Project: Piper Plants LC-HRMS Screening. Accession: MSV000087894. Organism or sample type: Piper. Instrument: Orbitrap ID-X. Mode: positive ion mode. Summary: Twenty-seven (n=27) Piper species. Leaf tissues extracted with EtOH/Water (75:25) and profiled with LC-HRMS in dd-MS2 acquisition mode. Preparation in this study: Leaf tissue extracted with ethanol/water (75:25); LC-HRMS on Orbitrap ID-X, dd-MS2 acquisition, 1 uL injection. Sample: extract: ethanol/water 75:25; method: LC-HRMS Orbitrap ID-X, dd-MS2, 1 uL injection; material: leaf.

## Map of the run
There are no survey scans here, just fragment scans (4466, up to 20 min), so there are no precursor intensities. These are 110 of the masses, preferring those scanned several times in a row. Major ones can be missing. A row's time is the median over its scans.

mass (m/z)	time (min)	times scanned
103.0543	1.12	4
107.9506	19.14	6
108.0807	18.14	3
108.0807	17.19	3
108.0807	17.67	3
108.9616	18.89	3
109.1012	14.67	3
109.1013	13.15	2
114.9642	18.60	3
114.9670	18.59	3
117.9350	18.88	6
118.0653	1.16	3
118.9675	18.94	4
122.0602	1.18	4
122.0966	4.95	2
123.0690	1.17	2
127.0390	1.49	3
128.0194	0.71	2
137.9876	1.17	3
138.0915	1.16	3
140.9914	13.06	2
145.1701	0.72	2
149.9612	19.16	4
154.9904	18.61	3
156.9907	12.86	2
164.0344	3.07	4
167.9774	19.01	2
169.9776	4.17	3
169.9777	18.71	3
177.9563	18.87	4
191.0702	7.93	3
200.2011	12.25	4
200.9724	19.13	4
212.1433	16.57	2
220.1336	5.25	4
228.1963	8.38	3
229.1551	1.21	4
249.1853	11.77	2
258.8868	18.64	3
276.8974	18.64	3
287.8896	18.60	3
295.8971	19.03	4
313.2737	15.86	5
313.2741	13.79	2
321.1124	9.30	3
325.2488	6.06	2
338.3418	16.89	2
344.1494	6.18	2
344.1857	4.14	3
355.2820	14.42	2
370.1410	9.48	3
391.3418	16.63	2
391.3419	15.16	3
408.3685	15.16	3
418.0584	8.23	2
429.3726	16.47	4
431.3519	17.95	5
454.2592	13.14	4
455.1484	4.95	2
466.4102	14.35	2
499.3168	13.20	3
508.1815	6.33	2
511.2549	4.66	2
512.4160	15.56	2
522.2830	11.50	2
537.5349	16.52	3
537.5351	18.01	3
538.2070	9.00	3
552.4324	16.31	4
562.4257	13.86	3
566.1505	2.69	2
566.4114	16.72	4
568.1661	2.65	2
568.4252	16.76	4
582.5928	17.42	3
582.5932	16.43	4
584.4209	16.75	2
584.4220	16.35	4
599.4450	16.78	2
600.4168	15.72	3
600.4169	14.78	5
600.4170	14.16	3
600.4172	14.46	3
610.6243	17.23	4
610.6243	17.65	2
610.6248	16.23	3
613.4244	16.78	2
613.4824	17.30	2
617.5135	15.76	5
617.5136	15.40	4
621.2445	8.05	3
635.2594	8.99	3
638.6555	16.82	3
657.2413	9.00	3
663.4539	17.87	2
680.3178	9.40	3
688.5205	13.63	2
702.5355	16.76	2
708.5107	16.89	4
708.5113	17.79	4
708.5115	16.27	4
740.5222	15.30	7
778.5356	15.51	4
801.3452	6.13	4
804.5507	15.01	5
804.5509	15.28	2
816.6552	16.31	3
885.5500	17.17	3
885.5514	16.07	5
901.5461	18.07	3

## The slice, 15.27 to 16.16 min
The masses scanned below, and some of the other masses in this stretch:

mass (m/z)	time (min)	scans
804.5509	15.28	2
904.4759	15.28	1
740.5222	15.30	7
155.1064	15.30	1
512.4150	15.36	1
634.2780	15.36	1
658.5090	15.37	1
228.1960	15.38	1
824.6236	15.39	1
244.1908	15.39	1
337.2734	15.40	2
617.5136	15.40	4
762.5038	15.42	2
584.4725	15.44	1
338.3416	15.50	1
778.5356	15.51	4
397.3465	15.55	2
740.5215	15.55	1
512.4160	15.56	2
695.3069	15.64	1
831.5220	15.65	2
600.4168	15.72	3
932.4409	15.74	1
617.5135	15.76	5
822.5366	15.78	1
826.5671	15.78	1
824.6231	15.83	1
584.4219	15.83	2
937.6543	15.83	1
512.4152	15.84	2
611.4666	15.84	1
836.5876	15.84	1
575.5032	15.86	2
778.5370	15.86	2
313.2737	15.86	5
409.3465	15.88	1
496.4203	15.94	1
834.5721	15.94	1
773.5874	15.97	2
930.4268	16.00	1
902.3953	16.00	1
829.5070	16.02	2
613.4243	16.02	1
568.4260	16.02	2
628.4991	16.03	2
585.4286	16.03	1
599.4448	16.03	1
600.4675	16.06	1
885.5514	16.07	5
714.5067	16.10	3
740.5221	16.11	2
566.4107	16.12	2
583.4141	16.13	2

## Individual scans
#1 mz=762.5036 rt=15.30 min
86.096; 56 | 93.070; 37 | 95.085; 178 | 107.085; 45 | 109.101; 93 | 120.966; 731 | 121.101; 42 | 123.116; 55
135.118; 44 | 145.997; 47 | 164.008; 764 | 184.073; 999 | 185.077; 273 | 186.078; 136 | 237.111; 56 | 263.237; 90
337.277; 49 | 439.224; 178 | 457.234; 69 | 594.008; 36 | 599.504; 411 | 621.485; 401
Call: Composition C41H74NNaO8P+; not identified further.
Annotated peaks:
- 599.504 C39H67O4+
- 457.234 C23H38O7P+
- 439.224 C23H36O6P+
- 263.237 C18H31O+
- 237.111 C13H17O4+
- 164.008 C2H8NNaO4P+
- 145.997 C2H6NNaO3P+
- 123.116 C9H15+
- 121.101 C9H13+
- 109.101 C8H13+
- 107.085 C8H11+
- 95.085 C7H11+
- 86.096 C5H12N+

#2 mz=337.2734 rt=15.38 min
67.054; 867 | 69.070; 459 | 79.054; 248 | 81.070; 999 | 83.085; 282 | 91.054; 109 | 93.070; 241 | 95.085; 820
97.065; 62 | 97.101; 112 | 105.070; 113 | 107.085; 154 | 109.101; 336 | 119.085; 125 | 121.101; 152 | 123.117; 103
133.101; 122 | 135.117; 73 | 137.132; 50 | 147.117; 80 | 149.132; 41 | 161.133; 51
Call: Composition C21H37O3+; not identified further.
Annotated peaks:
- 161.133 C12H17+
- 149.132 C11H17+
- 147.117 C11H15+
- 137.132 C10H17+
- 135.117 C10H15+
- 133.101 C10H13+
- 123.117 C9H15+
- 121.101 C9H13+
- 119.085 C9H11+
- 109.101 C8H13+
- 107.085 C8H11+
- 105.070 C8H9+
- 97.101 C7H13+
- 97.065 C6H9O+
- 95.085 C7H11+
- 93.070 C7H9+
- 91.054 C7H7+
- 83.085 C6H11+
- 81.070 C6H9+
- 79.054 C6H7+
- 69.070 C5H9+
- 67.054 C5H7+

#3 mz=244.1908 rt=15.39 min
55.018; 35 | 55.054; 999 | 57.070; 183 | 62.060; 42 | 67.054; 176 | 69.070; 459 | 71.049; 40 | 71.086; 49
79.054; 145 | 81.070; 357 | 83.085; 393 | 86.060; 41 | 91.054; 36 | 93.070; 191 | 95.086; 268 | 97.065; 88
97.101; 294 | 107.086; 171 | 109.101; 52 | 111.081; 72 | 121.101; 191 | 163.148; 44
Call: Composition C13H26NO3+; not identified further.
Annotated peaks:
- 163.148 C12H19+
- 121.101 C9H13+
- 111.081 C7H11O+
- 109.101 C8H13+
- 107.086 C8H11+
- 97.101 C7H13+
- 97.065 C6H9O+
- 95.086 C7H11+
- 93.070 C7H9+
- 86.060 C4H8NO+
- 83.085 C6H11+
- 81.070 C6H9+
- 79.054 C6H7+
- 71.086 C5H11+
- 69.070 C5H9+
- 67.054 C5H7+
- 62.060 C2H8NO+
- 57.070 C4H9+
- 55.054 C4H7+

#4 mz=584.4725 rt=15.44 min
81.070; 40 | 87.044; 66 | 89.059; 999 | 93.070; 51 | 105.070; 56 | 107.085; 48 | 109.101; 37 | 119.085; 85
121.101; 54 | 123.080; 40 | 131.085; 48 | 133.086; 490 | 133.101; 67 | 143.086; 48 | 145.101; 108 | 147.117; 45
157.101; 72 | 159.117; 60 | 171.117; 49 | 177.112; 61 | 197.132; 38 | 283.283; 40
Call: Ion C30H66NO9+, likely [M+NH4]+ of C30H62O9; structure open. A better scan would help confirm this.
Annotated peaks:
- 177.112 C8H17O4+
- 171.117 C13H15+
- 159.117 C12H15+
- 157.101 C12H13+
- 147.117 C11H15+
- 145.101 C11H13+
- 143.086 C11H11+
- 133.101 C10H13+
- 133.086 C6H13O3+
- 131.085 C10H11+
- 121.101 C9H13+
- 119.085 C9H11+
- 107.085 C8H11+
- 105.070 C8H9+
- 93.070 C7H9+
- 89.059 C4H9O2+
- 87.044 C4H7O2+
- 81.070 C6H9+
Chance of each structure for C30H62O9 [M+NH4]+:
- 32% CCCCCCCCCCCCCCOCCOCCOCCOCCOCCOCCOCCOCCO
- 68% not listed

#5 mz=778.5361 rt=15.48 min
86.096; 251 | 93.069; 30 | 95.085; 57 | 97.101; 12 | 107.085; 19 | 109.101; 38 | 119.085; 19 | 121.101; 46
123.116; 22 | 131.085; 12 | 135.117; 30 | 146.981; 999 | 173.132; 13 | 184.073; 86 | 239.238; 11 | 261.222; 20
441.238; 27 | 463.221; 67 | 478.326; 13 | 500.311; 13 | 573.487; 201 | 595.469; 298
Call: Ion C42H78NNaO8P+, likely [M+Na]+ of C42H78NO8P; structure open.
Annotated peaks:
- 573.487 C37H65O4+
- 463.221 C23H37NaO6P+
- 146.981 C2H5NaO4P+
- 121.101 C9H13+
- 95.085 C7H11+
- 86.096 C5H12N+

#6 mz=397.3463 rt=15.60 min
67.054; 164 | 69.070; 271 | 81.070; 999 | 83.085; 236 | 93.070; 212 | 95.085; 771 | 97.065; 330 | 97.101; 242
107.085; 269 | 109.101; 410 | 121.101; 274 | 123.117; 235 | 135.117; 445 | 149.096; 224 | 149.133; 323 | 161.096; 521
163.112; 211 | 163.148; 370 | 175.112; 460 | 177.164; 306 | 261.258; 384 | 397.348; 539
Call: Ion C28H45O+, likely [M+H]+ of C28H44O; structure open.
Annotated peaks:
- 397.348 precursor
- 261.258 C19H33+
- 177.164 C13H21+
- 175.112 C12H15O+
- 163.148 C12H19+
- 163.112 C11H15O+
- 161.096 C11H13O+
- 149.133 C11H17+
- 149.096 C10H13O+
- 135.117 C10H15+
- 123.117 C9H15+
- 121.101 C9H13+
- 109.101 C8H13+
- 107.085 C8H11+
- 97.101 C7H13+
- 97.065 C6H9O+
- 95.085 C7H11+
- 93.070 C7H9+
- 83.085 C6H11+
- 81.070 C6H9+
- 69.070 C5H9+
- 67.054 C5H7+
Chance of each structure for C28H44O [M+H]+:
- 10% campesta-3,5-dien-7-one, CC(C)C(C)CCC(C)C1CCC2C3C(=O)C=C4C=CCCC4(C)C3CCC12C
- 90% not listed

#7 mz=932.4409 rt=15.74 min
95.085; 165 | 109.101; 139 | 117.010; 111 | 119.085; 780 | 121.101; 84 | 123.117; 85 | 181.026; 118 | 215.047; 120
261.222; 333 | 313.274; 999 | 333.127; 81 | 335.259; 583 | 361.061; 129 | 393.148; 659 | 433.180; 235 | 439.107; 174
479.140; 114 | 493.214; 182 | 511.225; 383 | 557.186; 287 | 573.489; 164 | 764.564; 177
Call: By mass alone: 123.117 C9H15+, 121.101 C9H13+, 119.085 C9H11+, 109.101 C8H13+, 95.085 C7H11+.

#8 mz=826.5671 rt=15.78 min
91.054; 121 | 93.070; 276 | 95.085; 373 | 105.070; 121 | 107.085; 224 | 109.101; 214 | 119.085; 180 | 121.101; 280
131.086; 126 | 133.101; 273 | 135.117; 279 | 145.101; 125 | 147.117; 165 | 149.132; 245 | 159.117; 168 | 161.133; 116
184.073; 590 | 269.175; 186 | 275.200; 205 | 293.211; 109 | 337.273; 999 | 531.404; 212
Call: By mass alone: 161.133 C12H17+, 159.117 C12H15+, 149.132 C11H17+, 147.117 C11H15+, 145.101 C11H13+, 135.117 C10H15+, 133.101 C10H13+, 131.086 C10H11+, 121.101 C9H13+, 119.085 C9H11+, 109.101 C8H13+, 107.085 C8H11+, 105.070 C8H9+, 95.085 C7H11+, 93.070 C7H9+, 91.054 C7H7+.

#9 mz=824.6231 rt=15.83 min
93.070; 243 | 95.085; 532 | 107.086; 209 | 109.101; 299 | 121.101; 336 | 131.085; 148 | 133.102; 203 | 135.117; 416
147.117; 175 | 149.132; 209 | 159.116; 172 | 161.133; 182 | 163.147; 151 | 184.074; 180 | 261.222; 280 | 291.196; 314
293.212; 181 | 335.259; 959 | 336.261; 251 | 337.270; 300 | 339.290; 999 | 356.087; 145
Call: By mass alone: 159.116 C12H15+, 149.132 C11H17+, 147.117 C11H15+, 135.117 C10H15+, 133.102 C10H13+, 131.085 C10H11+, 121.101 C9H13+, 109.101 C8H13+, 107.086 C8H11+, 95.085 C7H11+, 93.070 C7H9+.

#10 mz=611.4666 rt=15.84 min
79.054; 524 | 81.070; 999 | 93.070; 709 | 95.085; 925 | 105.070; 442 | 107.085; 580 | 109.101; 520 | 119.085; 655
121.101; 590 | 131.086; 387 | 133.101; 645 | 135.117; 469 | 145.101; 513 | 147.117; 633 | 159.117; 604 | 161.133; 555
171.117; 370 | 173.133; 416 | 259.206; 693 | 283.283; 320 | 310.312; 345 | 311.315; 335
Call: Composition C39H63O5+; not identified further.
Annotated peaks:
- 259.206 C18H27O+
- 173.133 C13H17+
- 171.117 C13H15+
- 161.133 C12H17+
- 159.117 C12H15+
- 147.117 C11H15+
- 145.101 C11H13+
- 135.117 C10H15+
- 133.101 C10H13+
- 131.086 C10H11+
- 121.101 C9H13+
- 119.085 C9H11+
- 109.101 C8H13+
- 107.085 C8H11+
- 105.070 C8H9+
- 95.085 C7H11+
- 93.070 C7H9+
- 81.070 C6H9+
- 79.054 C6H7+

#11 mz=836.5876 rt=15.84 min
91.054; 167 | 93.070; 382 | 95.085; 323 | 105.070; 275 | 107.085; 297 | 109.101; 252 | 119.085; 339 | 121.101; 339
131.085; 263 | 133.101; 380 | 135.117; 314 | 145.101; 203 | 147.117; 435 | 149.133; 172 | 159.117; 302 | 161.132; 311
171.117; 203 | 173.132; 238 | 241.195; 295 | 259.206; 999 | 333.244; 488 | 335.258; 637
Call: By mass alone: 173.132 C13H17+, 171.117 C13H15+, 161.132 C12H17+, 159.117 C12H15+, 149.133 C11H17+, 147.117 C11H15+, 145.101 C11H13+, 135.117 C10H15+, 133.101 C10H13+, 131.085 C10H11+, 121.101 C9H13+, 119.085 C9H11+, 109.101 C8H13+, 107.085 C8H11+, 105.070 C8H9+, 95.085 C7H11+, 93.070 C7H9+, 91.054 C7H7+. Often a marker: 91.054 (benzyl or tropylium); isomers are possible.

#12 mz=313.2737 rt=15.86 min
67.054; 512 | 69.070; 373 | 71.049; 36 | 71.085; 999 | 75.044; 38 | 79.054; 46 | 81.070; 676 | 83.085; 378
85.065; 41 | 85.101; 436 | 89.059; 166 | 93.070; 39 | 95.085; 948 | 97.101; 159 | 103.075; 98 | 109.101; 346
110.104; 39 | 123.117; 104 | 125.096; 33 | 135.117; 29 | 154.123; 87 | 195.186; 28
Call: Composition C19H37O3+; not identified further.
Annotated peaks:
- 123.117 C9H15+
- 109.101 C8H13+
- 103.075 C5H11O2+
- 97.101 C7H13+
- 95.085 C7H11+
- 85.101 C6H13+
- 85.065 C5H9O+
- 83.085 C6H11+
- 81.070 C6H9+
- 79.054 C6H7+
- 71.085 C5H11+
- 69.070 C5H9+
- 67.054 C5H7+

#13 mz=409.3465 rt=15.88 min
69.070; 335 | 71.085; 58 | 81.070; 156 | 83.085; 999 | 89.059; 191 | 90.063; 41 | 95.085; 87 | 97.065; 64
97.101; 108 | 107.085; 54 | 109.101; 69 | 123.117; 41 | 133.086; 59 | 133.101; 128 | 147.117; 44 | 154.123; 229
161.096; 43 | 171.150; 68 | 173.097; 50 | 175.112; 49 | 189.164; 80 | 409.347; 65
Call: Ion C29H45O+, likely [M+H]+ of C29H44O; structure open.
Annotated peaks:
- 409.347 precursor
- 189.164 C14H21+
- 175.112 C12H15O+
- 173.097 C12H13O+
- 161.096 C11H13O+
- 147.117 C11H15+
- 133.101 C10H13+
- 123.117 C9H15+
- 109.101 C8H13+
- 107.085 C8H11+
- 97.101 C7H13+
- 97.065 C6H9O+
- 95.085 C7H11+
- 83.085 C6H11+
- 81.070 C6H9+
- 71.085 C5H11+
- 69.070 C5H9+
Chance of each structure:
- 17% CCC(C=CC(C)C1CCC2C3C=CC4=CC(=O)CCC4(C)C3CCC12C)C(C)C as [M+H]+ (in silico)
- 6% 6-Hydroxystigmasta-4,22-dien-3-one, CCC(C=CC(C)C1CCC2C3CC(O)C4=CC(=O)CCC4(C)C3CCC12C)C(C)C as [M+H-H2O]+
- 77% not listed

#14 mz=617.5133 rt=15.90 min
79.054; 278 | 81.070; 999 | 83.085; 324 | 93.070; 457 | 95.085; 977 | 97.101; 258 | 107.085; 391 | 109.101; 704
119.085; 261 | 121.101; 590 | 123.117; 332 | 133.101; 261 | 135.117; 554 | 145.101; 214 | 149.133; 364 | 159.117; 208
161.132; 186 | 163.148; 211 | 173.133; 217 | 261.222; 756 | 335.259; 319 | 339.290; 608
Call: Best ion formula, uncertain: C39H69O5+.
Annotated peaks:
- 339.290 C21H39O3+
- 335.259 C21H35O3+
- 261.222 C18H29O+
- 173.133 C13H17+
- 163.148 C12H19+
- 161.132 C12H17+
- 159.117 C12H15+
- 149.133 C11H17+
- 145.101 C11H13+
- 135.117 C10H15+
- 133.101 C10H13+
- 123.117 C9H15+
- 121.101 C9H13+
- 119.085 C9H11+
- 109.101 C8H13+
- 107.085 C8H11+
- 97.101 C7H13+
- 95.085 C7H11+
- 93.070 C7H9+
- 83.085 C6H11+
- 81.070 C6H9+
- 79.054 C6H7+

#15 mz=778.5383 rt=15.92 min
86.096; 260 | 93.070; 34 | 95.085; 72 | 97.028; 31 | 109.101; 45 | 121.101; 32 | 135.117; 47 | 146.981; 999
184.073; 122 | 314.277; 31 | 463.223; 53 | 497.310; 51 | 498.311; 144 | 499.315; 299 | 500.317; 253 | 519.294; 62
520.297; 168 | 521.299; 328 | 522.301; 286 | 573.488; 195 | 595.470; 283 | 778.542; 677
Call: By mass alone: 95.085 C7H11+, 86.096 C5H12N+. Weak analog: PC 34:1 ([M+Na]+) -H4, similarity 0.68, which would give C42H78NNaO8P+.

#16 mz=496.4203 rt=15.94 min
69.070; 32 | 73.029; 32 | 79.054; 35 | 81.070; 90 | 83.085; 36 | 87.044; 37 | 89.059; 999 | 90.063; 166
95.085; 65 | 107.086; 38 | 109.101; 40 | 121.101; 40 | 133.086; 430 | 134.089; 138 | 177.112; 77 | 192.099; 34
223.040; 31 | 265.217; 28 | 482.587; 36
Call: Best ion formula, uncertain: C26H58NO7+.
Annotated peaks:
- 95.085 C7H11+
- 81.070 C6H9+
Chance of each structure for C26H54O7 [M+NH4]+:
- 50% 3,6,9,12,15,18-Hexaoxadotriacontan-1-ol, CCCCCCCCCCCCCCOCCOCCOCCOCCOCCOCCO
- 50% not listed

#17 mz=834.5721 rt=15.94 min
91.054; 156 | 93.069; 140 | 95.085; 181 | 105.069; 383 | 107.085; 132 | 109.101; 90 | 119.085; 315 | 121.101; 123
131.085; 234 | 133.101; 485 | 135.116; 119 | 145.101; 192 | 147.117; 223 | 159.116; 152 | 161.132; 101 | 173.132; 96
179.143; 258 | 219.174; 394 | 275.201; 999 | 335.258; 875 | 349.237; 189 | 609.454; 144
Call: By mass alone: 173.132 C13H17+, 161.132 C12H17+, 159.116 C12H15+, 147.117 C11H15+, 145.101 C11H13+, 135.116 C10H15+, 133.101 C10H13+, 131.085 C10H11+, 121.101 C9H13+, 119.085 C9H11+, 109.101 C8H13+, 107.085 C8H11+, 105.069 C8H9+, 95.085 C7H11+, 93.069 C7H9+, 91.054 C7H7+. Often a marker: 91.054 (benzyl or tropylium); isomers are possible.

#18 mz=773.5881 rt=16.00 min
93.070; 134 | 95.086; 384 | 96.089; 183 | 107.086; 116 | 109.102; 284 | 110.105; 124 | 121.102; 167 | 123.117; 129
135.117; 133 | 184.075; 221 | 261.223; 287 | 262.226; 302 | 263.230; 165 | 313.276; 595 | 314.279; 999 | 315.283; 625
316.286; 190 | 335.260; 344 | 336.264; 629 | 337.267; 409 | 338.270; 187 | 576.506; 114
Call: By mass alone: 107.086 C8H11+, 95.086 C7H11+, 93.070 C7H9+.

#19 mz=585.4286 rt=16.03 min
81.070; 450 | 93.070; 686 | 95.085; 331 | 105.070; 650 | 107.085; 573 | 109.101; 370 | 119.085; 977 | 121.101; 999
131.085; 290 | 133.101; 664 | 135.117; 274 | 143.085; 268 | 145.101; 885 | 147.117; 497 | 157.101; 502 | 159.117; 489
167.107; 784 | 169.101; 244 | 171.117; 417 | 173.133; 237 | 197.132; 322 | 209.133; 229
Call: [M+H]+ of C40H56O3. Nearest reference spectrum Antheraxanthin, CC(C=CC=C(C)C=CC1=C(C)CC(O)CC1(C)C)=CC=CC=C(C)C=CC=C(C)C=CC12OC1(C)CC(O)CC2(C)C; the fit is partial, so an isomer is as likely.
Annotated peaks:
- 209.133 C16H17+
- 197.132 C15H17+
- 173.133 C13H17+
- 171.117 C13H15+
- 169.101 C13H13+
- 159.117 C12H15+
- 157.101 C12H13+
- 147.117 C11H15+
- 145.101 C11H13+
- 143.085 C11H11+
- 135.117 C10H15+
- 133.101 C10H13+
- 131.085 C10H11+
- 121.101 C9H13+
- 119.085 C9H11+
- 109.101 C8H13+
- 107.085 C8H11+
- 105.070 C8H9+
- 95.085 C7H11+
- 93.070 C7H9+

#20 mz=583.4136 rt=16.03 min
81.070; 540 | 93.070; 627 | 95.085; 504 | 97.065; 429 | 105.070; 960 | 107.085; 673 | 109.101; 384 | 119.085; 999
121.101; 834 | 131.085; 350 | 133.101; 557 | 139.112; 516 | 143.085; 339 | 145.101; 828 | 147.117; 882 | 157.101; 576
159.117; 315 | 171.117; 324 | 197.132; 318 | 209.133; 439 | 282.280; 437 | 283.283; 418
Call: Level 3: related to the [M+H]+ ion of Astaxanthin, CC(C=CC=C(C)C=CC1C(C)C(=O)C(=O)CC1(C)C)=CC=CC=C(C)C=CC=C(C)C=CC1C(C)C(=O)C(=O)CC1(C)C, with +H2 -O (-13.9793 Da). That gives C40H54O3 ([M+H]+). The link is tentative.
Annotated peaks:
- 209.133 C16H17+
- 197.132 C15H17+
- 171.117 C13H15+
- 159.117 C12H15+
- 157.101 C12H13+
- 147.117 C11H15+
- 145.101 C11H13+
- 143.085 C11H11+
- 133.101 C10H13+
- 131.085 C10H11+
- 121.101 C9H13+
- 119.085 C9H11+
- 109.101 C8H13+
- 107.085 C8H11+
- 105.070 C8H9+
- 97.065 C6H9O+
- 95.085 C7H11+
- 93.070 C7H9+
- 81.070 C6H9+

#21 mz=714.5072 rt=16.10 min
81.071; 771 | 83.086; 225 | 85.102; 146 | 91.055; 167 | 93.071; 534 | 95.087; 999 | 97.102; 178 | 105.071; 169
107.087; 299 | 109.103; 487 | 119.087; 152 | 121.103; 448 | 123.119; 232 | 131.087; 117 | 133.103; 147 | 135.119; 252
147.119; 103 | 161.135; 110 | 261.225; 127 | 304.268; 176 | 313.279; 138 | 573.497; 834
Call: Best ion formula, uncertain: C39H73NO8P+.

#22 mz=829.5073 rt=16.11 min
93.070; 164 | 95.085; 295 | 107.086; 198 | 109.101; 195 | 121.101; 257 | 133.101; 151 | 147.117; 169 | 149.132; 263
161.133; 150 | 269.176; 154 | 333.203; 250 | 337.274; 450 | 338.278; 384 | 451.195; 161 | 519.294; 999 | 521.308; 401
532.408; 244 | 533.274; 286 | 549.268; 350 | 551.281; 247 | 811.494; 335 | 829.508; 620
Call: Mass differences fit H2O to 811.494. By mass alone: 149.132 C11H17+, 147.117 C11H15+, 133.101 C10H13+, 121.101 C9H13+, 109.101 C8H13+, 107.086 C8H11+, 95.085 C7H11+, 93.070 C7H9+.

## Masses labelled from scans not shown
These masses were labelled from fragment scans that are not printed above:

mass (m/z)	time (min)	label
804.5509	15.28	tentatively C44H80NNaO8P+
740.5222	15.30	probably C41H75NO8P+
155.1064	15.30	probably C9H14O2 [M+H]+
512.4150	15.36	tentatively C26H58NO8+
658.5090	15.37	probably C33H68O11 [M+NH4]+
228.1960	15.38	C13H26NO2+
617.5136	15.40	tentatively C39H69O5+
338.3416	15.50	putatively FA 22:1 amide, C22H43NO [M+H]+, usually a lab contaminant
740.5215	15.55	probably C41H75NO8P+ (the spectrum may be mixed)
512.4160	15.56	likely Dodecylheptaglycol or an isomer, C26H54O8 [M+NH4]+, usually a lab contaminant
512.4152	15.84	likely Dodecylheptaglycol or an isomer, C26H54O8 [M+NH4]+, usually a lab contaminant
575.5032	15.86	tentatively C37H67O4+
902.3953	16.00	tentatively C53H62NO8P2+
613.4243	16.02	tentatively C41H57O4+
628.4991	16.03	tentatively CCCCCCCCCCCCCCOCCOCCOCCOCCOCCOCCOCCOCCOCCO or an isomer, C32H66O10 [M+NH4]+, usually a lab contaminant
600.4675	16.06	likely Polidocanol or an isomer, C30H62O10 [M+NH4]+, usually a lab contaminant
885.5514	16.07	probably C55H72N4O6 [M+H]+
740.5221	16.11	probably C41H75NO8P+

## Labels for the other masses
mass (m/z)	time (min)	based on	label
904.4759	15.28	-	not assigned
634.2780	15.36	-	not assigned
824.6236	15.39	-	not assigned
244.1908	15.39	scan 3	C13H26NO3+
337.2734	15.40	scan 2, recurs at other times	C21H37O3+ (perhaps background, or a peak's tail)
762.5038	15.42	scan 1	C41H74NNaO8P+
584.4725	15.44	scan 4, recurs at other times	probably C30H62O9 [M+NH4]+ (perhaps background, or a peak's tail)
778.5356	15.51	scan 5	probably C42H78NO8P [M+Na]+
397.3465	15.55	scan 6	probably C28H44O [M+H]+
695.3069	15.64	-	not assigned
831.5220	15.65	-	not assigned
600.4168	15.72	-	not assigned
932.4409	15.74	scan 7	not assigned
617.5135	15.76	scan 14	tentatively C39H69O5+
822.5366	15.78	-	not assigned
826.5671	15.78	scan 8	not assigned
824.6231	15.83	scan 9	not assigned
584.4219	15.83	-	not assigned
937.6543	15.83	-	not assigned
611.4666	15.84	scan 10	C39H63O5+
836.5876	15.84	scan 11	not assigned
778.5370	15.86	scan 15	not assigned
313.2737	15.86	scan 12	C19H37O3+
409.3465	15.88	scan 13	probably C29H44O [M+H]+
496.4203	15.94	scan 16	tentatively C26H58NO7+
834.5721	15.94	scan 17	not assigned
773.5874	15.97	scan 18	not assigned
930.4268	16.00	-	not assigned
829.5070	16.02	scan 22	not assigned
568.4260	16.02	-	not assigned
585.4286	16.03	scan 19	tentatively Antheraxanthin or an isomer, C40H56O3 [M+H]+
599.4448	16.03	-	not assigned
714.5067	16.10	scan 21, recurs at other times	tentatively C39H73NO8P+ (perhaps background, or a peak's tail)
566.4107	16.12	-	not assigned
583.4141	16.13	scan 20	probably C40H54O3 [M+H]+